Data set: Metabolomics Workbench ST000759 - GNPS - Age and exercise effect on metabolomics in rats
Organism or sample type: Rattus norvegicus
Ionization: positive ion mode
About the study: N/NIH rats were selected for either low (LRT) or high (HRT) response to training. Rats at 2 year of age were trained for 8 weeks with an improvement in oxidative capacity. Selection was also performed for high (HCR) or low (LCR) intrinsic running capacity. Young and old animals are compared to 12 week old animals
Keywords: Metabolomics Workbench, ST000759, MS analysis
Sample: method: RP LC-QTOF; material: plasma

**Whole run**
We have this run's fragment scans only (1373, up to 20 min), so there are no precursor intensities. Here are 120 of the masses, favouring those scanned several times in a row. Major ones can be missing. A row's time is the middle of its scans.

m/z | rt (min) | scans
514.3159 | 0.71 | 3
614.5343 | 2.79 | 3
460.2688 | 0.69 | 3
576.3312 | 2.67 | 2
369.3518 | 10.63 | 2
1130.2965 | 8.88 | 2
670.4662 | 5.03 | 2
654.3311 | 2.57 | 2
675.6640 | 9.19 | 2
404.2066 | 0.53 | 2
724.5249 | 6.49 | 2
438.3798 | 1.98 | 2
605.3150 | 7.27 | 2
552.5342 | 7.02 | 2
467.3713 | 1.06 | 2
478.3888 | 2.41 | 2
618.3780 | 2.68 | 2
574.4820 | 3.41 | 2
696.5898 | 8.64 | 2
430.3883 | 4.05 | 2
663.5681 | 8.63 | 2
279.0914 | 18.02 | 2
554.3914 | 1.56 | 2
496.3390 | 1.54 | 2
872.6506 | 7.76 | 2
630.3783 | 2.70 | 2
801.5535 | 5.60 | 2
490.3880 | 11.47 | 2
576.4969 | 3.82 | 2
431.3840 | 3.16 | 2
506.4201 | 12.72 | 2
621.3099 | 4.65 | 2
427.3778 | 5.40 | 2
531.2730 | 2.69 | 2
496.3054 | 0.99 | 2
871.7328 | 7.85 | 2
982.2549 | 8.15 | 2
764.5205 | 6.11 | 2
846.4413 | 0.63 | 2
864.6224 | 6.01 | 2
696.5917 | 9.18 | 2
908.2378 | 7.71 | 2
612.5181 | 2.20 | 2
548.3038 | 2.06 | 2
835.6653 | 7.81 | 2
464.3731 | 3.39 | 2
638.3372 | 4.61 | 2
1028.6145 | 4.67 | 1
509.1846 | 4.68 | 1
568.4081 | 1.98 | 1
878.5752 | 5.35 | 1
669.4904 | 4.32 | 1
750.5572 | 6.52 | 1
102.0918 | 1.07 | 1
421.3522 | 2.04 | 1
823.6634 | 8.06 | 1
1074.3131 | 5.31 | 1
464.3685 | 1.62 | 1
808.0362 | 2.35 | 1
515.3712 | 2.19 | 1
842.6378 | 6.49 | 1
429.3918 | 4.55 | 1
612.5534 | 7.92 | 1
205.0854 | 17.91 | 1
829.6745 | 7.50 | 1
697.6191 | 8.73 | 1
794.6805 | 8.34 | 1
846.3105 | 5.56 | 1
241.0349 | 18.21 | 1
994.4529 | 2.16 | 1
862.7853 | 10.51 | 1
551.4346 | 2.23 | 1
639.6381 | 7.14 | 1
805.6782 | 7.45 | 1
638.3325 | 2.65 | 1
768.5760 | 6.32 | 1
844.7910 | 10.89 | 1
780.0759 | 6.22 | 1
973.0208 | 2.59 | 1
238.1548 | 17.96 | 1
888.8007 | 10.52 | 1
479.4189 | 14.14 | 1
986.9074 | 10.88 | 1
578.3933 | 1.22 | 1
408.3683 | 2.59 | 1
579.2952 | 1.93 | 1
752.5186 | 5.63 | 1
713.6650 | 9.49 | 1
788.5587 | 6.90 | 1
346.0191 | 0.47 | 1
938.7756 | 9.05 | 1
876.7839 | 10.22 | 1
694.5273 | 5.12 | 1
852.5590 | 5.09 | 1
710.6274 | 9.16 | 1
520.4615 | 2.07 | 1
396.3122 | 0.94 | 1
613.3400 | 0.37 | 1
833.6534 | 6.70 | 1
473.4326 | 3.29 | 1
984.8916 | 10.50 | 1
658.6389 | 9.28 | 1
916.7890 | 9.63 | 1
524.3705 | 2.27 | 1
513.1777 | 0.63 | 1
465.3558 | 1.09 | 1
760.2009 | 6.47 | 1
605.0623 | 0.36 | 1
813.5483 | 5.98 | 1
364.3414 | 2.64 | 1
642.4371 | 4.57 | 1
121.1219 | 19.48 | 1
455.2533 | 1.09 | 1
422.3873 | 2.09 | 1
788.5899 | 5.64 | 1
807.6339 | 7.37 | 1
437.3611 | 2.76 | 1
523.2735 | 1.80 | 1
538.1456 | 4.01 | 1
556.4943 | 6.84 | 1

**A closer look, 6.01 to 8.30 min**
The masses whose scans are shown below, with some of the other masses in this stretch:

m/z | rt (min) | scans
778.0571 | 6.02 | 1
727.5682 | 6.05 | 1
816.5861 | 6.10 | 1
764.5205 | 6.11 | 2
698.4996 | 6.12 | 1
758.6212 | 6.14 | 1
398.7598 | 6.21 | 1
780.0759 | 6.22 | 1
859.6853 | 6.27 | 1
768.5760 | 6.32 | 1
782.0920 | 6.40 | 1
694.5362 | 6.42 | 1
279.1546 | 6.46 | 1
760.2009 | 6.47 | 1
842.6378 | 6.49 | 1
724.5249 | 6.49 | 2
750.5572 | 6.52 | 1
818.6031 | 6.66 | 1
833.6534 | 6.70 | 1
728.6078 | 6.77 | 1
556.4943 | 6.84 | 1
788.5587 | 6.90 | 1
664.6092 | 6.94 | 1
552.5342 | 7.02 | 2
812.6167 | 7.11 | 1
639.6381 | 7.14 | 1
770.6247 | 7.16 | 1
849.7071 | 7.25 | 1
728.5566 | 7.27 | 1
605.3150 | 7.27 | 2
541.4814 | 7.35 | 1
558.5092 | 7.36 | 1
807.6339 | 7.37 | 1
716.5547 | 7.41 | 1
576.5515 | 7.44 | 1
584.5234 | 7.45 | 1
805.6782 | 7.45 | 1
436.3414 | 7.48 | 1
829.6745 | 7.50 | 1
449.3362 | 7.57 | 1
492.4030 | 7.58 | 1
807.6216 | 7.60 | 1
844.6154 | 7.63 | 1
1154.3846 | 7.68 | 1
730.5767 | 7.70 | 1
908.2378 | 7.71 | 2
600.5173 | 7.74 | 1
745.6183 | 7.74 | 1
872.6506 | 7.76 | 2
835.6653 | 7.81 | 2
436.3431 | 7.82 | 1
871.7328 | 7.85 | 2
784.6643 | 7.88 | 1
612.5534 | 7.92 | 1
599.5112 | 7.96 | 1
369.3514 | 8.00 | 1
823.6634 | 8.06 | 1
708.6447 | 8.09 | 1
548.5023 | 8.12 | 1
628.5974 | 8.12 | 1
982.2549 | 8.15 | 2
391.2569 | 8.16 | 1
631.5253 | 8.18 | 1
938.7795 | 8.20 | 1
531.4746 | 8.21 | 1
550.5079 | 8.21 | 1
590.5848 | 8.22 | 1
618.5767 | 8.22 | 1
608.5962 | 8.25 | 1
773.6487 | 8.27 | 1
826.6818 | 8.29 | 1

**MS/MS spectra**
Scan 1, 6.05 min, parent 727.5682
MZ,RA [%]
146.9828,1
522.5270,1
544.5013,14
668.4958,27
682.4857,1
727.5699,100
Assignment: Likely the lipid SM 34:0;O2 (C39H81N2O6P, [M+Na]+). A better scan would help confirm this. Estimated probability 0.74.

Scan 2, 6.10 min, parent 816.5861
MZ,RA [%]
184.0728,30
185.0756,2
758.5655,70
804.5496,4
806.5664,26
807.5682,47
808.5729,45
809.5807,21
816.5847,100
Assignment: Ion formula probably C48H83NO7P+.

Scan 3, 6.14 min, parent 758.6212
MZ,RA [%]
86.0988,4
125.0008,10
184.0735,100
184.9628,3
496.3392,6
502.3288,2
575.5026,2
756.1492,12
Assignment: Ion C42H85N3O6P+, likely [M+NH4]+ of C42H81N2O6P; structure open. Estimated probability 0.81.

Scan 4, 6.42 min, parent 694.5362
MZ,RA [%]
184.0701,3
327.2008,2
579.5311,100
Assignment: Ion formula probably C37H77NO8P+. A better scan would help confirm this.

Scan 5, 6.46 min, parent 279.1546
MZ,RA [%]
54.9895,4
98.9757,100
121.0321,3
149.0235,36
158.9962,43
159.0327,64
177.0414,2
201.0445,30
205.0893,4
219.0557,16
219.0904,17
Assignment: Reads as calcium adduct ion (CaC10H27N2O4+). Estimated probability 0.73.

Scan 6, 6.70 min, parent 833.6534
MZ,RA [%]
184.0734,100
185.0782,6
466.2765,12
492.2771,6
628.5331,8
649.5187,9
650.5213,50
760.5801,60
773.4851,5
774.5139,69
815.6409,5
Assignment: Likely the lipid SM 44:6;O2 (C49H89N2O6P, [M+H]+). Estimated probability 0.75.

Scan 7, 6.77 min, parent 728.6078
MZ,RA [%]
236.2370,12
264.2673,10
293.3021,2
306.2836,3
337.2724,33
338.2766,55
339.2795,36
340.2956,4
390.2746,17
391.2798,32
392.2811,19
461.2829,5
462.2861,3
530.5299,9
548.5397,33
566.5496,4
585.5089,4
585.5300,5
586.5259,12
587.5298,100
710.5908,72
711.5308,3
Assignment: Ion formula probably C42H82NO8+.

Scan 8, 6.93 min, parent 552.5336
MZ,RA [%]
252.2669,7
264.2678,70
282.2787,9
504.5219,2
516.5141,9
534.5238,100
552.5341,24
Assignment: The fragments point to ceramide: Cer 18:1;O2/17:0, C35H69NO3, [M+H]+. Double-bond positions are not determined.

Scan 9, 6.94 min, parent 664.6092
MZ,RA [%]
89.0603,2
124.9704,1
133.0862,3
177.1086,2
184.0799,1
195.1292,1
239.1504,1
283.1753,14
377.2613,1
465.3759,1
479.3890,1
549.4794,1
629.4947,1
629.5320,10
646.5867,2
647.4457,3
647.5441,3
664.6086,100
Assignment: Fragments with one fitting formula: 133.0862 C6H13O3+, 89.0603 C4H9O2+.

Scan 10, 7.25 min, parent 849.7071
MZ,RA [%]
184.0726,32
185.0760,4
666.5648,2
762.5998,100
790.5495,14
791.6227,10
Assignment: Ion formula C47H98N2O8P+; adduct and structure open. A better scan would help confirm this. Estimated probability 0.93.

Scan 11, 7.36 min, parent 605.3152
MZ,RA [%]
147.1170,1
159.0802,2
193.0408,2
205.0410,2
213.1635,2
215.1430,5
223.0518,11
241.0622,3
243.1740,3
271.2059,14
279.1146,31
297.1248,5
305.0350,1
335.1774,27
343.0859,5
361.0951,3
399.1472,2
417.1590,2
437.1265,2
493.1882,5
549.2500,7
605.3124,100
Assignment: C33H50O6P2, [M+H]+: Bis (2,4-di-tert-butylphenyl) pentaerythritol diphosphite or an isomer (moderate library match). CC(C)(C)c1ccc(OP2OCC3(CO2)COP(Oc2ccc(C(C)(C)C)cc2C(C)(C)C)OC3)c(C(C)(C)C)c1

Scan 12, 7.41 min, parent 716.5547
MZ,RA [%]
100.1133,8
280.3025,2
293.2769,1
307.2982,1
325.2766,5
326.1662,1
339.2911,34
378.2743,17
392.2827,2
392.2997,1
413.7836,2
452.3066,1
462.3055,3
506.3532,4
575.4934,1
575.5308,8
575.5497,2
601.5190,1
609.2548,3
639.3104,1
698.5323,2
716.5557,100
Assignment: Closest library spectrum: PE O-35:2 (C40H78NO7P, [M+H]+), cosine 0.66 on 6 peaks; too weak to name it.

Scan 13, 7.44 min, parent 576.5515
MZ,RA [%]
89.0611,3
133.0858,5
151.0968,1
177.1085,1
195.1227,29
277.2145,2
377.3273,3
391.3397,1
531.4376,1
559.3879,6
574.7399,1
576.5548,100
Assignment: Ion C34H74NO5+, likely [M+NH4]+ of C34H70O5; structure open. Estimated probability 0.83.
Structure candidates for C34H70O5 [M+NH4]+, most likely first:
CCCCCCCCCCCCCCCCCCCCCCCCCCOCCOCCOCCOCCO (in silico): 17%
CCCCCCCCCCCCCOCCOCCOCCOCCOCCCCCCCCCCCCC: 7%
other: 76%

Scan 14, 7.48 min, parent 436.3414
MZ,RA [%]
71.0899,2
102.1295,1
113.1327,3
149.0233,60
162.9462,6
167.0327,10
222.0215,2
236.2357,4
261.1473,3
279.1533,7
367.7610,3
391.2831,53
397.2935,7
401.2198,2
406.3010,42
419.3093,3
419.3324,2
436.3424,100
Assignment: Ion formula probably C26H46NO4+. The call may need more than this one scan. Estimated probability 0.65.

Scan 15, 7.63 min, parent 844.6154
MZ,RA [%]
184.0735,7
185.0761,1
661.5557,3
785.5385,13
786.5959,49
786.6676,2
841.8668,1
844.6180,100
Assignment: Ion C48H88NNaO7P+, likely [M+Na]+ of C48H88NO7P; structure open. Estimated probability 0.81. Likely class: Glycerophospholipids.

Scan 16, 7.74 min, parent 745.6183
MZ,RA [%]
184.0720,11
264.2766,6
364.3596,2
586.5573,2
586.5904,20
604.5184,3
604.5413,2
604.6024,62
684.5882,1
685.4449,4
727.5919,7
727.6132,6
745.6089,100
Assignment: Candidate ion formulas, none certain: C42H86N2O6P+ 0.18. Precursor loses C2H8NO4P to 604.6024.

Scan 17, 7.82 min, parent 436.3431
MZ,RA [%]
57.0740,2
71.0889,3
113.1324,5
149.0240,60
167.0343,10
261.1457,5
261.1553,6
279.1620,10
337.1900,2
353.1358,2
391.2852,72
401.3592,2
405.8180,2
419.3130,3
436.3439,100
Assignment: Ion C26H46NO4+, likely [M+NH4]+ of C26H42O4; structure open. Estimated probability 0.94. Likely class: Benzene and substituted derivatives.

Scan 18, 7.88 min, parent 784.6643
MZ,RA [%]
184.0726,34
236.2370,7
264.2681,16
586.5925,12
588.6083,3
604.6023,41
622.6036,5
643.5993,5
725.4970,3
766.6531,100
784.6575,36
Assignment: Precursor loses H2O to 766.6531, C6H12O6 to 604.6023.

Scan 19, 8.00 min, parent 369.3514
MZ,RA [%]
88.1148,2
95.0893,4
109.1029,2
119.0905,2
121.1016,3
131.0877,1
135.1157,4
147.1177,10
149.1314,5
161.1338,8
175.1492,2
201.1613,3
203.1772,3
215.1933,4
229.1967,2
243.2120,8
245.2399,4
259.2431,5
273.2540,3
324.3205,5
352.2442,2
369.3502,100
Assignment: Ion formula C27H45+; adduct and structure open.

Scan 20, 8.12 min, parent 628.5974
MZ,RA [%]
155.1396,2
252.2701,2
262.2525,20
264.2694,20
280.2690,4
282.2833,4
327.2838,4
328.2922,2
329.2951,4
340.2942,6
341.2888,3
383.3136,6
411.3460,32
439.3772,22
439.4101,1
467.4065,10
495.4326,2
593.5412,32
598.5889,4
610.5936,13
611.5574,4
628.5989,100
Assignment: Ion formula probably C42H78NO2+. A better scan would help confirm this.

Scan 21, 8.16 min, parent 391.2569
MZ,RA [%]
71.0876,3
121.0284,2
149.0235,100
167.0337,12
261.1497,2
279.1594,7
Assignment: Candidate ion formulas, none certain: C22H35N2O4+ 0.34.

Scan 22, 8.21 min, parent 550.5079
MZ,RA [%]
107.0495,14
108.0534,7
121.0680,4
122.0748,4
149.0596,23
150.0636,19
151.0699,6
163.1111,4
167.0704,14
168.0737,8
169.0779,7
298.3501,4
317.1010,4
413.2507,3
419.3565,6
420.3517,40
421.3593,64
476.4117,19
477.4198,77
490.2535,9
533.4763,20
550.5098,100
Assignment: Ion formula probably C35H66NO3+. The selected precursor is its M+2 isotope peak.

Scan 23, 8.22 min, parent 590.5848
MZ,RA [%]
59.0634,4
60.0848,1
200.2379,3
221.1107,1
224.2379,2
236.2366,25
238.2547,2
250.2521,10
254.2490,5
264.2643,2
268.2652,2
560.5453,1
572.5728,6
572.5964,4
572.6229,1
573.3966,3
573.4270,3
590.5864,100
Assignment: Candidate ion formulas, none certain: C39H76NO2+ 0.91.

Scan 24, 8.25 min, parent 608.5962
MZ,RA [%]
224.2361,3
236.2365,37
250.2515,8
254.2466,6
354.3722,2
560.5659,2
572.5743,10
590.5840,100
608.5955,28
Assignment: Tentatively the lipid Cer 39:1;O2 (C39H77NO3, [M+H]+). Estimated probability 0.62.

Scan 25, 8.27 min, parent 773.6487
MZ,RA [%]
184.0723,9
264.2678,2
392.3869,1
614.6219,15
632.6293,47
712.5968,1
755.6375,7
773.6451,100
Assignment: Precursor loses H2O to 755.6375, C2H8NO4P to 632.6293.

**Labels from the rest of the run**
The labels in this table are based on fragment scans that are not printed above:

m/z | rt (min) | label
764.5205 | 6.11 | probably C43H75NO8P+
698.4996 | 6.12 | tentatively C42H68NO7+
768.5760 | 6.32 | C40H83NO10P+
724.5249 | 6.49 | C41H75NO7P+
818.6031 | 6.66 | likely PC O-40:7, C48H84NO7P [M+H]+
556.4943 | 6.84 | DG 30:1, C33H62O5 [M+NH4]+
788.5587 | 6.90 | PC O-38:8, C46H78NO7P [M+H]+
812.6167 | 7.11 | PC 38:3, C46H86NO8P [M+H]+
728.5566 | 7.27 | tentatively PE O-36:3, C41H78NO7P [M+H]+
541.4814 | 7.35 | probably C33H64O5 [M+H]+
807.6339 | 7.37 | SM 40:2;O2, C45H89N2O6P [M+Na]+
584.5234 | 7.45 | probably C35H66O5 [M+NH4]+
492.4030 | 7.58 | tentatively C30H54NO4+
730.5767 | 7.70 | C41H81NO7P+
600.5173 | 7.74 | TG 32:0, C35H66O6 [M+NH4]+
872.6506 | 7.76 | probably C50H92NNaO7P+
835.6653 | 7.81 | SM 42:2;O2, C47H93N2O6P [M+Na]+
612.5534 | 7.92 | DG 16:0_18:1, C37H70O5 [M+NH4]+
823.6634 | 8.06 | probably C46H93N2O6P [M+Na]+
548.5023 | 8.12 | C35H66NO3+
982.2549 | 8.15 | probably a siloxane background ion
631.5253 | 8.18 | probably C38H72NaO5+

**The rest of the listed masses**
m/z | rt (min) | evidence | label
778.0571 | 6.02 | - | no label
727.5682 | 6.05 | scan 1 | likely SM 34:0;O2, C39H81N2O6P [M+Na]+
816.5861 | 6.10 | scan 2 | tentatively C48H83NO7P+
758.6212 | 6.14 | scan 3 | probably C42H81N2O6P [M+NH4]+
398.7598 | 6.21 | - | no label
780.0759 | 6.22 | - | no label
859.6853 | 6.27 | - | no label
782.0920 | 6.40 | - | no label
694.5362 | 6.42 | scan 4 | tentatively C37H77NO8P+
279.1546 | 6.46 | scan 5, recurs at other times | probably a calcium adduct ion (perhaps background, or a peak's tail)
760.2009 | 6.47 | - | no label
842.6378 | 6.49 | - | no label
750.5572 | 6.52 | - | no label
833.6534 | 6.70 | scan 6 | likely SM 44:6;O2, C49H89N2O6P [M+H]+
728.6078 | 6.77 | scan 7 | tentatively C42H82NO8+
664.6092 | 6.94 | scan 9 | no label
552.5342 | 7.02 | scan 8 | Cer 18:1;O2/17:0, C35H69NO3 [M+H]+
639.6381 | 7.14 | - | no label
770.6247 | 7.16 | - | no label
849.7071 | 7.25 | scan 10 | probably C47H98N2O8P+
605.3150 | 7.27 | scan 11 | tentatively Bis (2,4-di-tert-butylphenyl) pentaerythritol diphosphite or an isomer, C33H50O6P2 [M+H]+, usually a lab contaminant
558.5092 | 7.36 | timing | probably [M+NH4]+ of the molecule that gives 541.4814 (C33H64O5)
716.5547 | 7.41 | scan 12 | no label
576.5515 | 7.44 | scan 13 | probably C34H70O5 [M+NH4]+
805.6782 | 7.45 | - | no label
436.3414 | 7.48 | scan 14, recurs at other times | tentatively C26H46NO4+ (perhaps background, or a peak's tail)
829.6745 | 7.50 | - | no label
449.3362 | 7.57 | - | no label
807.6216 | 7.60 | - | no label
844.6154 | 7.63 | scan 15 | probably C48H88NO7P [M+Na]+
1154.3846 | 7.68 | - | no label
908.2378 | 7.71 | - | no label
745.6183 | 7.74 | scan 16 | no label
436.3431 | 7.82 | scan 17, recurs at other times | probably C26H42O4 [M+NH4]+ (perhaps background, or a peak's tail)
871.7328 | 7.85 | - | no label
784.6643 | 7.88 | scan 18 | no label
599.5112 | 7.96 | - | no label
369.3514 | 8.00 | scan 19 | probably C27H45+
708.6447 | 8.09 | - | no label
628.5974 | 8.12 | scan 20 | tentatively C42H78NO2+
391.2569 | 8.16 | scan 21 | no label
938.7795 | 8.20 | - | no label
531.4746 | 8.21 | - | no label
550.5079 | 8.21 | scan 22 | perhaps an isotope peak of C35H66NO3+
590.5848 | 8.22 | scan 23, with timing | probably [M+H-H2O]+ of the molecule that gives 608.5962 (tentatively Cer 39:1;O2)
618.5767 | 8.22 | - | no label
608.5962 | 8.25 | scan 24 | tentatively Cer 39:1;O2, C39H77NO3 [M+H]+
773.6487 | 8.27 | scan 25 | no label
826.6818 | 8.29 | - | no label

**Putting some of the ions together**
- At 7.35 min, 2 masses probably come from one molecule, C33H64O5: 541.4814 [M+H]+ and 558.5092 [M+NH4]+.
- At 8.25 min, 2 masses probably come from one molecule, tentatively Cer 39:1;O2 (C39H77NO3): 608.5962 [M+H]+ and 590.5848 [M+H-H2O]+.